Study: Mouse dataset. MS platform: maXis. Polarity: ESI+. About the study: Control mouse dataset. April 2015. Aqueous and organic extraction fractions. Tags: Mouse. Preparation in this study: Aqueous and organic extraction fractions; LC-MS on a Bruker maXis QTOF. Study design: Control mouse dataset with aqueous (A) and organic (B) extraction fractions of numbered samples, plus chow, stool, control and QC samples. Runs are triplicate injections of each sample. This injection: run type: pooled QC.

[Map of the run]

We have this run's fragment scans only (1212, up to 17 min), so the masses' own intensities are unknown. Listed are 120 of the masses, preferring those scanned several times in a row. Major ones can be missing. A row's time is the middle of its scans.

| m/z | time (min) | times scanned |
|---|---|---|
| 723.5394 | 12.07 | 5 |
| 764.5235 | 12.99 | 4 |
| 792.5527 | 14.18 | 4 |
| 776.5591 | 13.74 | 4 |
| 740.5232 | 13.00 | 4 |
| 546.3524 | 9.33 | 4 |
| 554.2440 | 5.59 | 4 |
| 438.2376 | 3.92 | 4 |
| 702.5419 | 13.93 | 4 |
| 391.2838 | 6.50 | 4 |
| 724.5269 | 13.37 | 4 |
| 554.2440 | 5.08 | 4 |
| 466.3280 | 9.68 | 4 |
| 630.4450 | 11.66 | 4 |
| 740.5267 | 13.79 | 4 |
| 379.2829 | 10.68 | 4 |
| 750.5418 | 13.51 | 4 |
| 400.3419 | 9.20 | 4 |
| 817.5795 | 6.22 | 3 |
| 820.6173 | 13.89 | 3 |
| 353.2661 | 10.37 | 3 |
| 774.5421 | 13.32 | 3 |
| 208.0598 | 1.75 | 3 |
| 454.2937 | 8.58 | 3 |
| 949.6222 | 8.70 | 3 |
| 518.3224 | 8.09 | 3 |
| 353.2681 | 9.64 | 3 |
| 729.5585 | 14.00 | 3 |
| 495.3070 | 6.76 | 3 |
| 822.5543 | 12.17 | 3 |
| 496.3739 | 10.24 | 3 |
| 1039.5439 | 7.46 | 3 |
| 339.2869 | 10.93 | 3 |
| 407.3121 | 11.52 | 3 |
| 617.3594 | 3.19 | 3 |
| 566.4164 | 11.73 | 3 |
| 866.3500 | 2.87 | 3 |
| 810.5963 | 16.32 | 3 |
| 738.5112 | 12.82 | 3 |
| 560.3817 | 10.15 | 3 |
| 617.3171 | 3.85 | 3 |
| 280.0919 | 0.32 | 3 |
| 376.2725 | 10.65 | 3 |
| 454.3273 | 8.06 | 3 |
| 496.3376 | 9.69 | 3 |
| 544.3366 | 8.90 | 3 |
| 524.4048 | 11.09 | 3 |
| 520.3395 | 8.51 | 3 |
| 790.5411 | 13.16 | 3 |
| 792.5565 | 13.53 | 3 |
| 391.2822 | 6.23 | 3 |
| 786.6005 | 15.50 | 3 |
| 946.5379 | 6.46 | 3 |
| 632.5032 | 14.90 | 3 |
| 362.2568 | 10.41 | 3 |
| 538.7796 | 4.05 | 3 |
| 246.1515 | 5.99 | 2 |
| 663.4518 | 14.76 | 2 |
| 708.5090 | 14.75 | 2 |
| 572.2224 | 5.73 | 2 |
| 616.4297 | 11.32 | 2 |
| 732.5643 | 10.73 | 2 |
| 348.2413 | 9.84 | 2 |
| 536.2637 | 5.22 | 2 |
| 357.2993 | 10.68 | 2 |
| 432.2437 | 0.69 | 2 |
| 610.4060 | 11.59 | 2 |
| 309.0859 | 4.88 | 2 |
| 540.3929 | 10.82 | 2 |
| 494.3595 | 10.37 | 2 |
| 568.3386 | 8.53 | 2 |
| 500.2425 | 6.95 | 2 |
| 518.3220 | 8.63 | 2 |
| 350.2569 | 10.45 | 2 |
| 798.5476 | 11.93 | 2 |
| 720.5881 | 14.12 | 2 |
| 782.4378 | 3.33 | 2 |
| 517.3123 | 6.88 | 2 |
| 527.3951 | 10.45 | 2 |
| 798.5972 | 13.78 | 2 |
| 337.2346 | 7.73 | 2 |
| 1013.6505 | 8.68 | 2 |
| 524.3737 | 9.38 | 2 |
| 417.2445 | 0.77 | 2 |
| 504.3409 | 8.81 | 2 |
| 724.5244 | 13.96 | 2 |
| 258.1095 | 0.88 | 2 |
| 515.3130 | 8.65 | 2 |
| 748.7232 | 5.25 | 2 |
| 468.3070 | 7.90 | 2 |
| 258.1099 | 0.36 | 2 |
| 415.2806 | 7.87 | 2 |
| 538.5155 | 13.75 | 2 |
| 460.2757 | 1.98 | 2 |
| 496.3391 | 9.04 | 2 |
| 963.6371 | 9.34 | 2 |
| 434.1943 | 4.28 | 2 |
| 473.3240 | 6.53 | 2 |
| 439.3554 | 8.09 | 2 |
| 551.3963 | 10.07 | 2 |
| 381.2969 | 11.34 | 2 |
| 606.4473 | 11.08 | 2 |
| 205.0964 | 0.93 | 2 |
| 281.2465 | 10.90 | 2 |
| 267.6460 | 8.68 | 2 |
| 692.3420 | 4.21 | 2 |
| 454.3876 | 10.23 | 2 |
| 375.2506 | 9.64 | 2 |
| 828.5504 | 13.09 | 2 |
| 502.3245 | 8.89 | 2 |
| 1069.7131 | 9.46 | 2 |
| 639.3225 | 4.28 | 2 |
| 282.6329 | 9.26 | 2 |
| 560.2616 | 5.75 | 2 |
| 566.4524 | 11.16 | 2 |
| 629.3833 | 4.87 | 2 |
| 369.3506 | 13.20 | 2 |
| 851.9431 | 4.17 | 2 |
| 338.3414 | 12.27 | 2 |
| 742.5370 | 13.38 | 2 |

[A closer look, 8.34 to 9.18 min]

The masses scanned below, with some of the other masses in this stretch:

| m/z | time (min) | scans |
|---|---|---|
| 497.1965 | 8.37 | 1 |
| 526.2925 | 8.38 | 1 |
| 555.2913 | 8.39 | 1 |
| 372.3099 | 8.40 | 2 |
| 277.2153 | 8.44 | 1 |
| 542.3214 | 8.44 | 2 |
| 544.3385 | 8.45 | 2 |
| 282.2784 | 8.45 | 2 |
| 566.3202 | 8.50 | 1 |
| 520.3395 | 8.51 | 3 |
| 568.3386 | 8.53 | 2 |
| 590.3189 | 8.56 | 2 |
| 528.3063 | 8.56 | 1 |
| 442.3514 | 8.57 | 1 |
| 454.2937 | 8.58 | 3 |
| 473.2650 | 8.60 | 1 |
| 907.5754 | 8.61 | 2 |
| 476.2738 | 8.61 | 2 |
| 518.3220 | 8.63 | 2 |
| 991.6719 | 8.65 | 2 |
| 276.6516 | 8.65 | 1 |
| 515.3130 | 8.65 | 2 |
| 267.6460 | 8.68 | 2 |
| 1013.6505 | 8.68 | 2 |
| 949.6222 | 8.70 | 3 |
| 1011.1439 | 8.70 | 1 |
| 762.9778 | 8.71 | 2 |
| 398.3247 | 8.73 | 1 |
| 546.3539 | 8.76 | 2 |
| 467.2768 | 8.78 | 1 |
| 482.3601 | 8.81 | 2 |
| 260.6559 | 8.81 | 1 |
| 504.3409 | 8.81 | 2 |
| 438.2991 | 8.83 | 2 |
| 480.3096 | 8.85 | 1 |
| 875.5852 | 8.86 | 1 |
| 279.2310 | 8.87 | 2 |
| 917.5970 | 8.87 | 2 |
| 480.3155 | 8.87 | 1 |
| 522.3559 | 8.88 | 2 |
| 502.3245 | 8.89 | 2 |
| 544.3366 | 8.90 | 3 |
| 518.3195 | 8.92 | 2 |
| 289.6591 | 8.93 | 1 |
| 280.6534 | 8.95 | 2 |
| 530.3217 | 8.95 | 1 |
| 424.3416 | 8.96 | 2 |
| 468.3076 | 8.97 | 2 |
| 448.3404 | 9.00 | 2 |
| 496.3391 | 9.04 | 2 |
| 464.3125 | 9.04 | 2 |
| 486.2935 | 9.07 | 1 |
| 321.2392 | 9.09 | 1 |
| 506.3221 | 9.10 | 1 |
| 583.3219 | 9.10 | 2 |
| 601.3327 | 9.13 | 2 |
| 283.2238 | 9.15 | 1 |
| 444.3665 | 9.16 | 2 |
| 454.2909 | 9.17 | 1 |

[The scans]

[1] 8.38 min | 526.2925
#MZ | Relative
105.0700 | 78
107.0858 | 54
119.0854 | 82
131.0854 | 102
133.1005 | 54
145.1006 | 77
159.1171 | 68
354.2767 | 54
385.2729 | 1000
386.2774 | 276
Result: Level 3: LPE 22:6 | C27H44NO7P | [M+H]+.
Assigned peaks:
  105.0700 = C8H9+
  107.0858 = C8H11+
  119.0854 = C9H11+
  131.0854 = C10H11+
  133.1005 = C10H13+
  145.1006 = C11H13+
  159.1171 = C12H15+
  385.2729 = C25H37O3+

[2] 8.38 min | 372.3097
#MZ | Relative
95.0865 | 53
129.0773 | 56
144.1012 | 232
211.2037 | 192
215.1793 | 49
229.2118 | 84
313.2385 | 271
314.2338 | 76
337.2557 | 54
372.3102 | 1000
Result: Ion formula C21H42NO4+; adduct and structure open.

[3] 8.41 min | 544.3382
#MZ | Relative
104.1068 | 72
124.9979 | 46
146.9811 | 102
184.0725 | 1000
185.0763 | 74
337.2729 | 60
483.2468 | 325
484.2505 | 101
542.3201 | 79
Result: Probably LPC 20:4, C28H50NO7P, as [M+H]+.
Assigned peaks:
  104.1068 = C5H14NO+
  337.2729 = C21H37O3+

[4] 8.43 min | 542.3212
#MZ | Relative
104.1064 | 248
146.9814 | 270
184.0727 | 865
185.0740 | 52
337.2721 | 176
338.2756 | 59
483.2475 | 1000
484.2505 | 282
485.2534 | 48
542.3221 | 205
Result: C26H50NNaO7P+; most likely C26H50NO7P as [M+Na]+. No structure assigned. Class: Glycerophospholipids.
Assigned peaks:
  104.1064 = C5H14NO+
  146.9814 = C2H5NaO4P+
  483.2475 = C23H41NaO7P+
  542.3221 = C26H50NNaO7P+ precursor

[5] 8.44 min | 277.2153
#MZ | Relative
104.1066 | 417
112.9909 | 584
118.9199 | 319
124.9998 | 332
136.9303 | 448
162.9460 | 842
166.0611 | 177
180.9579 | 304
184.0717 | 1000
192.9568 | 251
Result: Unassigned.

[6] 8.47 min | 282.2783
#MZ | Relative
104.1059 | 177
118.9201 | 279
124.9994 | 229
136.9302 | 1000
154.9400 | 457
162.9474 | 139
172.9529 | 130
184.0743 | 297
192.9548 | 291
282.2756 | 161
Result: Ion formula probably C18H36NO+. Possibly formed in the source. Some main peaks are unassigned, so the spectrum may be mixed.

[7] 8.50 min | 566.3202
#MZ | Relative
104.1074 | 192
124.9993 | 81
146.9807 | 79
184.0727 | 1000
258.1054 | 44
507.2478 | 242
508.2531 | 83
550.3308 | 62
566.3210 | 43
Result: Comes out with scan 3, and together they fit one molecule, C28H50NO7P, as [M+H]+ there and [M+Na]+ here. The ion is then C28H50NNaO7P+.
Assigned peaks:
  104.1074 = C5H14NO+
  146.9807 = C2H5NaO4P+
  507.2478 = C25H41NaO7P+
  566.3210 = C28H50NNaO7P+ precursor

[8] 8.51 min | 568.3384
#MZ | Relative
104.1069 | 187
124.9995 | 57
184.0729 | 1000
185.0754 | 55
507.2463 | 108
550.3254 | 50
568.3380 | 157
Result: Probably LPC 22:6, C30H50NO7P, as [M+H]+.
Assigned peaks:
  104.1069 = C5H14NO+
  124.9995 = C2H6O4P+
  550.3254 = C30H49NO6P+
  568.3380 = C30H51NO7P+ precursor

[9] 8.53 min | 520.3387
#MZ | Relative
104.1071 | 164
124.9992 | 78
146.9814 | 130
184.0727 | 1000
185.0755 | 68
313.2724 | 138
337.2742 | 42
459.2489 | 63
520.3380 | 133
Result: Comes out with scan 4, and the two masses fit one molecule, C26H50NO7P, as [M+Na]+ there and [M+H]+ here. A weak lead: LPC 18:2, C26H50NO7P, [M+H]+.
Assigned peaks:
  104.1071 = C5H14NO+
  124.9992 = C2H6O4P+
  313.2724 = C19H37O3+
  337.2742 = C21H37O3+
  520.3380 = C26H51NO7P+ precursor

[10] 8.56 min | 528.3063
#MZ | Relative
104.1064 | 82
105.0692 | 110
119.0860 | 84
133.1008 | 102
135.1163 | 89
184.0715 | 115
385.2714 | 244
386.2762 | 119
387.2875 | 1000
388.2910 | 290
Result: Ion formula C27H47NO7P+; adduct and structure open. Class: Glycerophospholipids.
Assigned peaks:
  104.1064 = C5H14NO+
  105.0692 = C8H9+
  119.0860 = C9H11+
  133.1008 = C10H13+
  135.1163 = C10H15+
  387.2875 = C25H39O3+

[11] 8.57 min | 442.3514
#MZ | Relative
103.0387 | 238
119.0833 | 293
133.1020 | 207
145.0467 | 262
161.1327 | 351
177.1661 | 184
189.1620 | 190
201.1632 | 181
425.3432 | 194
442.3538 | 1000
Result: Ion formula probably C25H48NO5+.

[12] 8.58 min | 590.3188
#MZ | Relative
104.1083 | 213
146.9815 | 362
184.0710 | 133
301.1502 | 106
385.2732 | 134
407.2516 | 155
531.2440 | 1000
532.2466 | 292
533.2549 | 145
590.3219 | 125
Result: Elutes with scan 8, and the two masses fit one molecule, C30H50NO7P, as [M+H]+ there and [M+Na]+ here. A weak lead: LPC 22:6, C30H50NO7P, [M+Na]+.
Assigned peaks:
  146.9815 = C2H5NaO4P+
  385.2732 = C25H37O3+
  531.2440 = C27H41NaO7P+
  590.3219 = C30H50NNaO7P+ precursor

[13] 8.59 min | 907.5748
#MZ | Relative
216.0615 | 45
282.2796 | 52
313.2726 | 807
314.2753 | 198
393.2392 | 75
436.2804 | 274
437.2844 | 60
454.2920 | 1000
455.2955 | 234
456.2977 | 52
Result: Ion formula C42H89N2O14P2+; adduct and structure open. Class: Glycerophospholipids.
Assigned peaks:
  216.0615 = C5H15NO6P+
  282.2796 = C18H36NO+
  313.2726 = C19H37O3+

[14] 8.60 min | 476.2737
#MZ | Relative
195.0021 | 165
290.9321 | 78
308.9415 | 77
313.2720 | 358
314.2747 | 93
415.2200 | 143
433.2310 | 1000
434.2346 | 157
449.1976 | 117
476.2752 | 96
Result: A weak lead: LPE 16:0, C21H44NO7P, [M+Na]+.
Assigned peaks:
  195.0021 = C3H9NaO6P+
  313.2720 = C19H37O3+
  415.2200 = C19H37NaO6P+
  433.2310 = C19H39NaO7P+
  476.2752 = C21H44NNaO7P+ precursor

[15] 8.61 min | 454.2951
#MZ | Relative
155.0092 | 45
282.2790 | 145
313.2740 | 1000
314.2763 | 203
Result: Comes out with scan 14, and together they fit one molecule, C21H44NO7P, as [M+Na]+ there and [M+H]+ here. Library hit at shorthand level: LPE 16:0 | C21H44NO7P | [M+H]+. Branching and the place of the chain on the backbone are not determined.
Assigned peaks:
  155.0092 = C3H8O5P+
  282.2790 = C18H36NO+
  313.2740 = C19H37O3+

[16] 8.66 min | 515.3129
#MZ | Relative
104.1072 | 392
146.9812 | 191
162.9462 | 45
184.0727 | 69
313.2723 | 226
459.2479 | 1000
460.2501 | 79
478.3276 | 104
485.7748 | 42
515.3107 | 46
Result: Neutral losses: C4H8 to 459.2479. Low-mass fragments fit 104.1072 C5H14NO+. Possible markers: 104.1072 (choline).

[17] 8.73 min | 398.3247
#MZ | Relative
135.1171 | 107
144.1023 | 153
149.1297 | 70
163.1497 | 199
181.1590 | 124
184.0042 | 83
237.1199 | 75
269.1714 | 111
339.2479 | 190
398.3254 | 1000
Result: Ion formula probably C23H44NO4+.

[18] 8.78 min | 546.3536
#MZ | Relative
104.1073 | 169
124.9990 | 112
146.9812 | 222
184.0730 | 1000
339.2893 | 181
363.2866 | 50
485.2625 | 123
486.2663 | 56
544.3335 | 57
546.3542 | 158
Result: A weak lead: LPC 20:3, C28H52NO7P, [M+H]+.
Assigned peaks:
  104.1073 = C5H14NO+
  124.9990 = C2H6O4P+
  339.2893 = C21H39O3+
  363.2866 = C23H39O3+
  546.3542 = C28H53NO7P+ precursor

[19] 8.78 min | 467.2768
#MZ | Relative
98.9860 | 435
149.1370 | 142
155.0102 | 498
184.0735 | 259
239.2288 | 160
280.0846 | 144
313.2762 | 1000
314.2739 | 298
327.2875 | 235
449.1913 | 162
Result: Unknown.

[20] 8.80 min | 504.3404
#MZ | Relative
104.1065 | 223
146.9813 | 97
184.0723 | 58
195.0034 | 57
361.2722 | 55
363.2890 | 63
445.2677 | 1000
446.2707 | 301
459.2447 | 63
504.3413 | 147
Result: Ion formula probably C24H52NNaO6P+.
Assigned peaks:
  104.1065 = C5H14NO+
  146.9813 = C2H5NaO4P+
  363.2890 = C23H39O3+
  445.2677 = C21H43NaO6P+
  504.3413 = C24H52NNaO6P+ precursor

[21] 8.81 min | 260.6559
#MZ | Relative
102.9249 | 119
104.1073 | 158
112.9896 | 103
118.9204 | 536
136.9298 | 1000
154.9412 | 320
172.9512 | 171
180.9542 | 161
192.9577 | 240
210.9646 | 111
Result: Likely inorganic or metal-containing ion.

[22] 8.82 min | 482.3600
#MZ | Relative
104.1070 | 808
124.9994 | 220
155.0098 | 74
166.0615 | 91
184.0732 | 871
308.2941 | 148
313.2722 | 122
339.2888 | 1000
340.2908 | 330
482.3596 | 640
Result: Probably LPC O-16:0, C24H52NO6P, as [M+H]+.
Assigned peaks:
  104.1070 = C5H14NO+
  124.9994 = C2H6O4P+
  155.0098 = C3H8O5P+
  166.0615 = C5H13NO3P+
  313.2722 = C19H37O3+
  339.2888 = C21H39O3+
  482.3596 = C24H53NO6P+ precursor

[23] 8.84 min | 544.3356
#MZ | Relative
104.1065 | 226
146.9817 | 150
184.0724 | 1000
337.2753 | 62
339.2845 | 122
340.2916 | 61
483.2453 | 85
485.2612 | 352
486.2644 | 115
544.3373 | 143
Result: Ion formula probably C26H52NNaO7P+. Class: Glycerophospholipids.
Assigned peaks:
  104.1065 = C5H14NO+
  146.9817 = C2H5NaO4P+
  339.2845 = C19H40NaO3+
  485.2612 = C23H43NaO7P+
  544.3373 = C26H52NNaO7P+ precursor

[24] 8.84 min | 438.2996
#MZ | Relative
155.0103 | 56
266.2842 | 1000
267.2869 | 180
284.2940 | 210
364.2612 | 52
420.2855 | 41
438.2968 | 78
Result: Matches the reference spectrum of LPE O-16:1: C21H44NO6P, ion [M+H]+.
Assigned peaks:
  155.0103 = C3H8O5P+
  266.2842 = C18H36N+
  284.2940 = C18H38NO+
  364.2612 = C18H39NO4P+
  420.2855 = C21H43NO5P+
  438.2968 = C21H45NO6P+ precursor

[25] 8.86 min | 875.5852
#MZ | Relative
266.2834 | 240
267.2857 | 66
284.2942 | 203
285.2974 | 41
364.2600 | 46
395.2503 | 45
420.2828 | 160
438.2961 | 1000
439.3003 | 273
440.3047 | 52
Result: Appears at about the same time as scan 24, and together they fit one molecule, C21H44NO6P, as [M+H]+ there and [2M+H]+ here. The ion is then C42H89N2O12P2+.
Assigned peaks:
  266.2834 = C18H36N+
  284.2942 = C18H38NO+

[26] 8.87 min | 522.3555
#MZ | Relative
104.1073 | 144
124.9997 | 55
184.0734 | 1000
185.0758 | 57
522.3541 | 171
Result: Level 3: LPC 18:1 | C26H52NO7P | [M+H]+. Double-bond position and branching are not determined.
Assigned peaks:
  104.1073 = C5H14NO+
  124.9997 = C2H6O4P+
  522.3541 = C26H53NO7P+ precursor

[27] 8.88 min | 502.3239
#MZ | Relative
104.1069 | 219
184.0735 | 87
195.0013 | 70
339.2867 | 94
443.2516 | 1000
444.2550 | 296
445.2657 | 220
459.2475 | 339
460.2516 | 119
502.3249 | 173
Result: C24H50NNaO6P+; most likely C24H50NO6P as [M+Na]+. No structure assigned.
Assigned peaks:
  104.1069 = C5H14NO+
  195.0013 = C3H9NaO6P+
  443.2516 = C21H41NaO6P+
  445.2657 = C21H43NaO6P+
  502.3249 = C24H50NNaO6P+ precursor

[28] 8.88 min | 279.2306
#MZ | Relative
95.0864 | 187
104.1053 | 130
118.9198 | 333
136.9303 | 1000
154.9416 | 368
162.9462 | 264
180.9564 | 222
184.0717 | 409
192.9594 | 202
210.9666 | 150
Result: Low-mass fragments fit 95.0864 C7H11+.

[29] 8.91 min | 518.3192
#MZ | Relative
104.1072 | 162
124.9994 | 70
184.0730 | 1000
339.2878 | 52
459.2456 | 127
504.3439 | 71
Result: Ion formula C24H50NNaO7P+; adduct and structure open. Class: Glycerophospholipids.
Assigned peaks:
  104.1072 = C5H14NO+
  459.2456 = C21H41NaO7P+

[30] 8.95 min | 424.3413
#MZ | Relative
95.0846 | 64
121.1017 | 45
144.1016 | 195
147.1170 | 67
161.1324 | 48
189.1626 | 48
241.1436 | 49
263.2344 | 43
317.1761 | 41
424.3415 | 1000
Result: Ion formula probably C25H46NO4+.
Assigned peaks:
  95.0846 = C7H11+
  121.1017 = C9H13+
  144.1016 = C7H14NO2+
  147.1170 = C11H15+
  161.1324 = C12H17+
  189.1626 = C14H21+
  241.1436 = C13H21O4+
  263.2344 = C18H31O+
  424.3415 = C25H46NO4+ precursor

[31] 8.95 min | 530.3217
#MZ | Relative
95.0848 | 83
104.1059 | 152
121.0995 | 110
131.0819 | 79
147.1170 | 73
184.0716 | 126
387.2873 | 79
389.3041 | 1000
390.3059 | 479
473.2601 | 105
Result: Ion formula C27H49NO7P+; adduct and structure open. Class: Glycerophospholipids.
Assigned peaks:
  95.0848 = C7H11+
  104.1059 = C5H14NO+
  147.1170 = C11H15+
  387.2873 = C25H39O3+
  389.3041 = C25H41O3+

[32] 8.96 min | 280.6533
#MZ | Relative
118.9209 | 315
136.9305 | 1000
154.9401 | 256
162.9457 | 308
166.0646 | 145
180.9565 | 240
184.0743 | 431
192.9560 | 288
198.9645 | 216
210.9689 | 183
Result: Likely inorganic or metal-containing ion.

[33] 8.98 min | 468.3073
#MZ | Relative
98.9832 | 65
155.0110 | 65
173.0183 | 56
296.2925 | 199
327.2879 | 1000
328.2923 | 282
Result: LPE 17:0, C22H46NO7P, [M+H]+; lysophosphatidylethanolamine by its class-specific fragments. Branching and the place of the chain on the backbone are not determined.
Assigned peaks:
  98.9832 = H4O4P+
  155.0110 = C3H8O5P+
  296.2925 = C19H38NO+
  327.2879 = C20H39O3+

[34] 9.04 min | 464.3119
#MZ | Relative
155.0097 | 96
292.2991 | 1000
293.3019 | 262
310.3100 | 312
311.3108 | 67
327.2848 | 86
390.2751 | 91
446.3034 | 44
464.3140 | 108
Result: C23H47NO6P+; most likely C23H46NO6P as [M+H]+. No structure assigned. Class: Glycerophospholipids.
Assigned peaks:
  155.0097 = C3H8O5P+
  292.2991 = C20H38N+
  310.3100 = C20H40NO+
  390.2751 = C20H41NO4P+
  446.3034 = C23H45NO5P+
  464.3140 = C23H47NO6P+ precursor
Ranked candidates for C23H46NO6P [M+H]+:
  CCCCCC=CCC=CCCCCCCCCNCCOP(=O)(O)OCC(O)CO (in silico) 0.14
  other 0.86

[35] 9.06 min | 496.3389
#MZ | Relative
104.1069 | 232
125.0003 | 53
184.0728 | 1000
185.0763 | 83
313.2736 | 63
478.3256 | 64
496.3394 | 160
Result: Lipid: LPC 16:0 (C24H50NO7P, [M+H]+). The spectrum gives chain length, not branching or attachment site.
Assigned peaks:
  104.1069 = C5H14NO+
  125.0003 = C2H6O4P+
  313.2736 = C19H37O3+
  478.3256 = C24H49NO6P+
  496.3394 = C24H51NO7P+ precursor

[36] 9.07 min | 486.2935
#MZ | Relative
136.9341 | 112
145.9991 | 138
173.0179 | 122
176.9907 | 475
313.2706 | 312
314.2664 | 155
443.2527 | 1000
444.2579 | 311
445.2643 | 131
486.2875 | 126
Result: Elutes with scan 34, and the two masses fit one molecule, C23H46NO6P, as [M+H]+ there and [M+Na]+ here. A weak lead: LPE O-18:2, C23H46NO6P, [M+Na]+.
Assigned peaks:
  145.9991 = C4H5NO3P+
  176.9907 = C3H7NaO5P+
  313.2706 = C19H37O3+
  314.2664 = C18H36NO3+
  443.2527 = C21H41NaO6P+
  445.2643 = C21H43NaO6P+

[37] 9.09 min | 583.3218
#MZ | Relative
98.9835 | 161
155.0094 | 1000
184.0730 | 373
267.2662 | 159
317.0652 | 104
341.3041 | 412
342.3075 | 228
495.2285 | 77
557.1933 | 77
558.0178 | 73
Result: Unknown.

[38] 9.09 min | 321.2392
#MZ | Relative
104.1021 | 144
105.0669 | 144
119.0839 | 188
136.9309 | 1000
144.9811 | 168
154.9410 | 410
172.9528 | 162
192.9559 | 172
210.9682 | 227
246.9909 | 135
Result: Ion formula probably C18H34NaO3+. This scan alone may not settle the call. Some main peaks are unassigned, so the spectrum may be mixed.

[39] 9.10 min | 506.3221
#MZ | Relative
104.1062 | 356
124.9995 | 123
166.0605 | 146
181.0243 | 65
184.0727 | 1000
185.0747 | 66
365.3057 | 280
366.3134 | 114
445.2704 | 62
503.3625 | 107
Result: Ion formula C25H49NO7P+; adduct and structure open. Class: Glycerophospholipids.
Assigned peaks:
  104.1062 = C5H14NO+
  124.9995 = C2H6O4P+
  181.0243 = C5H10O5P+
  365.3057 = C23H41O3+
  366.3134 = C19H45NO3P+
  445.2704 = C23H42O6P+

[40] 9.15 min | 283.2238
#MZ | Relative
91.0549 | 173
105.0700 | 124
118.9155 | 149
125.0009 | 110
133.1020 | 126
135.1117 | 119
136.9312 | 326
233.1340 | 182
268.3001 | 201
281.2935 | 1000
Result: Low-mass fragments fit 135.1117 C5H15N2O2+.

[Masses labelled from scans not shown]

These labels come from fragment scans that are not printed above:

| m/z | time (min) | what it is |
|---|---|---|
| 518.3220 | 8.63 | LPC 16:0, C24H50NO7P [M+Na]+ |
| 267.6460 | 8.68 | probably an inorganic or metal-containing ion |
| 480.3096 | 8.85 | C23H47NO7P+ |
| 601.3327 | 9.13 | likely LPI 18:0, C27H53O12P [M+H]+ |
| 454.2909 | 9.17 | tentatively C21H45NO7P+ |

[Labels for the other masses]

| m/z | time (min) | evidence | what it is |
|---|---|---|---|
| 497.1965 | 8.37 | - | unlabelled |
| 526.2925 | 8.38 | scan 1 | LPE 22:6, C27H44NO7P [M+H]+ |
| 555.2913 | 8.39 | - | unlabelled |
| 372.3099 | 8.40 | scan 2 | probably C21H42NO4+ |
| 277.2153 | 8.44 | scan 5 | unlabelled |
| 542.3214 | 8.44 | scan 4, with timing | probably [M+Na]+ of the molecule that gives 520.3395 (tentatively LPC 18:2) |
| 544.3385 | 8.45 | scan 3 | likely LPC 20:4, C28H50NO7P [M+H]+ |
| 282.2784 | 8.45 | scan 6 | tentatively C18H36NO+ (the spectrum may be mixed) |
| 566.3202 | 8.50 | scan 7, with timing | probably [M+Na]+ of the molecule that gives 544.3385 (likely LPC 20:4) |
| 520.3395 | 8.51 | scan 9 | tentatively LPC 18:2, C26H50NO7P [M+H]+ |
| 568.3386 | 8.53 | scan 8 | likely LPC 22:6, C30H50NO7P [M+H]+ |
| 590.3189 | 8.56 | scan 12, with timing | probably [M+Na]+ of the molecule that gives 568.3386 (likely LPC 22:6) |
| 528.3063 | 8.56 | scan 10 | C27H47NO7P+ |
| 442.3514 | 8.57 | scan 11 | tentatively C25H48NO5+ |
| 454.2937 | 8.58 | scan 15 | putatively LPE 16:0, C21H44NO7P [M+H]+ |
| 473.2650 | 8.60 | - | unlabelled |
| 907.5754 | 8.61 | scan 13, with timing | probably [2M+H]+ of the molecule that gives 454.2937 (putatively LPE 16:0) |
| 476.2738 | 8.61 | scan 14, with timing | probably [M+Na]+ of the molecule that gives 454.2937 (putatively LPE 16:0) |
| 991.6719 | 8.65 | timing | probably [2M+H]+ of the molecule that gives 518.3220 (LPC 16:0) |
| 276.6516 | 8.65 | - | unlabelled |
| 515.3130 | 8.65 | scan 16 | unlabelled |
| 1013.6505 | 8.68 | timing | probably [2M+Na]+ of the molecule that gives 518.3220 (LPC 16:0) |
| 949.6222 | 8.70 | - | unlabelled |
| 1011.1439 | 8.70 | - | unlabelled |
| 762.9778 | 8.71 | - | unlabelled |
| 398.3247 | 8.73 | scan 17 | tentatively C23H44NO4+ |
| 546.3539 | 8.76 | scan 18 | tentatively LPC 20:3, C28H52NO7P [M+H]+ |
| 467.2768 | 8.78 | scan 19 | unlabelled |
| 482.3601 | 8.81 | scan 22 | likely LPC O-16:0, C24H52NO6P [M+H]+ |
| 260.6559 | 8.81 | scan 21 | probably an inorganic or metal-containing ion |
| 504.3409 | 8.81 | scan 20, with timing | probably [M+Na]+ of the molecule that gives 482.3601 (likely LPC O-16:0) |
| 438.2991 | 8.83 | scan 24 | putatively LPE O-16:1, C21H44NO6P [M+H]+ |
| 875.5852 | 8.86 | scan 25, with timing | probably [2M+H]+ of the molecule that gives 438.2991 (putatively LPE O-16:1) |
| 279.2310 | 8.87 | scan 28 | unlabelled |
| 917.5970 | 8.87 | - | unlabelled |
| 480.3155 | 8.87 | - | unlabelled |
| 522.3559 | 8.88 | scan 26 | LPC 18:1, C26H52NO7P [M+H]+ |
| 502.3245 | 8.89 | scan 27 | probably C24H50NO6P [M+Na]+ |
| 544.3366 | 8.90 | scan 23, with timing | probably [M+Na]+ of the molecule that gives 522.3559 (LPC 18:1) |
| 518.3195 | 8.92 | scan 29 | C24H50NNaO7P+ |
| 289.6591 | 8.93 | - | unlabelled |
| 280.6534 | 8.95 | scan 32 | probably an inorganic or metal-containing ion |
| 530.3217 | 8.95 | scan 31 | C27H49NO7P+ |
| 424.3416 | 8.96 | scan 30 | tentatively C25H46NO4+ |
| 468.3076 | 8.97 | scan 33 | LPE 17:0, C22H46NO7P [M+H]+ |
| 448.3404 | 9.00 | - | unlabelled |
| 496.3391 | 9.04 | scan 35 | LPC 16:0, C24H50NO7P [M+H]+ |
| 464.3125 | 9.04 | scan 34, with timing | probably [M+H]+ of the molecule that gives 486.2935 (tentatively LPE O-18:2) |
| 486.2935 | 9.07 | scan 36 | tentatively LPE O-18:2, C23H46NO6P [M+Na]+ |
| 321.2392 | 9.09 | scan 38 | tentatively C18H34NaO3+ (the spectrum may be mixed) |
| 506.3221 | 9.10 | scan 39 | C25H49NO7P+ |
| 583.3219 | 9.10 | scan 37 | unlabelled |
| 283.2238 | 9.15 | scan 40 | unlabelled |
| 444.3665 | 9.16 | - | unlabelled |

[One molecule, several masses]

- At 8.45 min, 2 masses probably come from one molecule, likely LPC 20:4 (C28H50NO7P): 544.3385 [M+H]+ and 566.3202 [M+Na]+.
- At 8.51 min, 2 masses probably come from one molecule, tentatively LPC 18:2 (C26H50NO7P): 520.3395 [M+H]+ and 542.3214 [M+Na]+.
- At 8.53 min, 2 masses probably come from one molecule, likely LPC 22:6 (C30H50NO7P): 568.3386 [M+H]+ and 590.3189 [M+Na]+.
- At 8.58 min, 3 masses probably come from one molecule, putatively LPE 16:0 (C21H44NO7P): 454.2937 [M+H]+, 476.2738 [M+Na]+ and 907.5754 [2M+H]+.
- At 8.63 min, 3 masses probably come from one molecule, LPC 16:0 (C24H50NO7P): 518.3220 [M+Na]+, 991.6719 [2M+H]+ and 1013.6505 [2M+Na]+.
- At 8.81 min, 2 masses probably come from one molecule, likely LPC O-16:0 (C24H52NO6P): 482.3601 [M+H]+ and 504.3409 [M+Na]+.
- At 8.83 min, 2 masses probably come from one molecule, putatively LPE O-16:1 (C21H44NO6P): 438.2991 [M+H]+ and 875.5852 [2M+H]+.
- At 8.88 min, 2 masses probably come from one molecule, LPC 18:1 (C26H52NO7P): 522.3559 [M+H]+ and 544.3366 [M+Na]+.
- At 9.07 min, 2 masses probably come from one molecule, tentatively LPE O-18:2 (C23H46NO6P): 486.2935 [M+Na]+ and 464.3125 [M+H]+.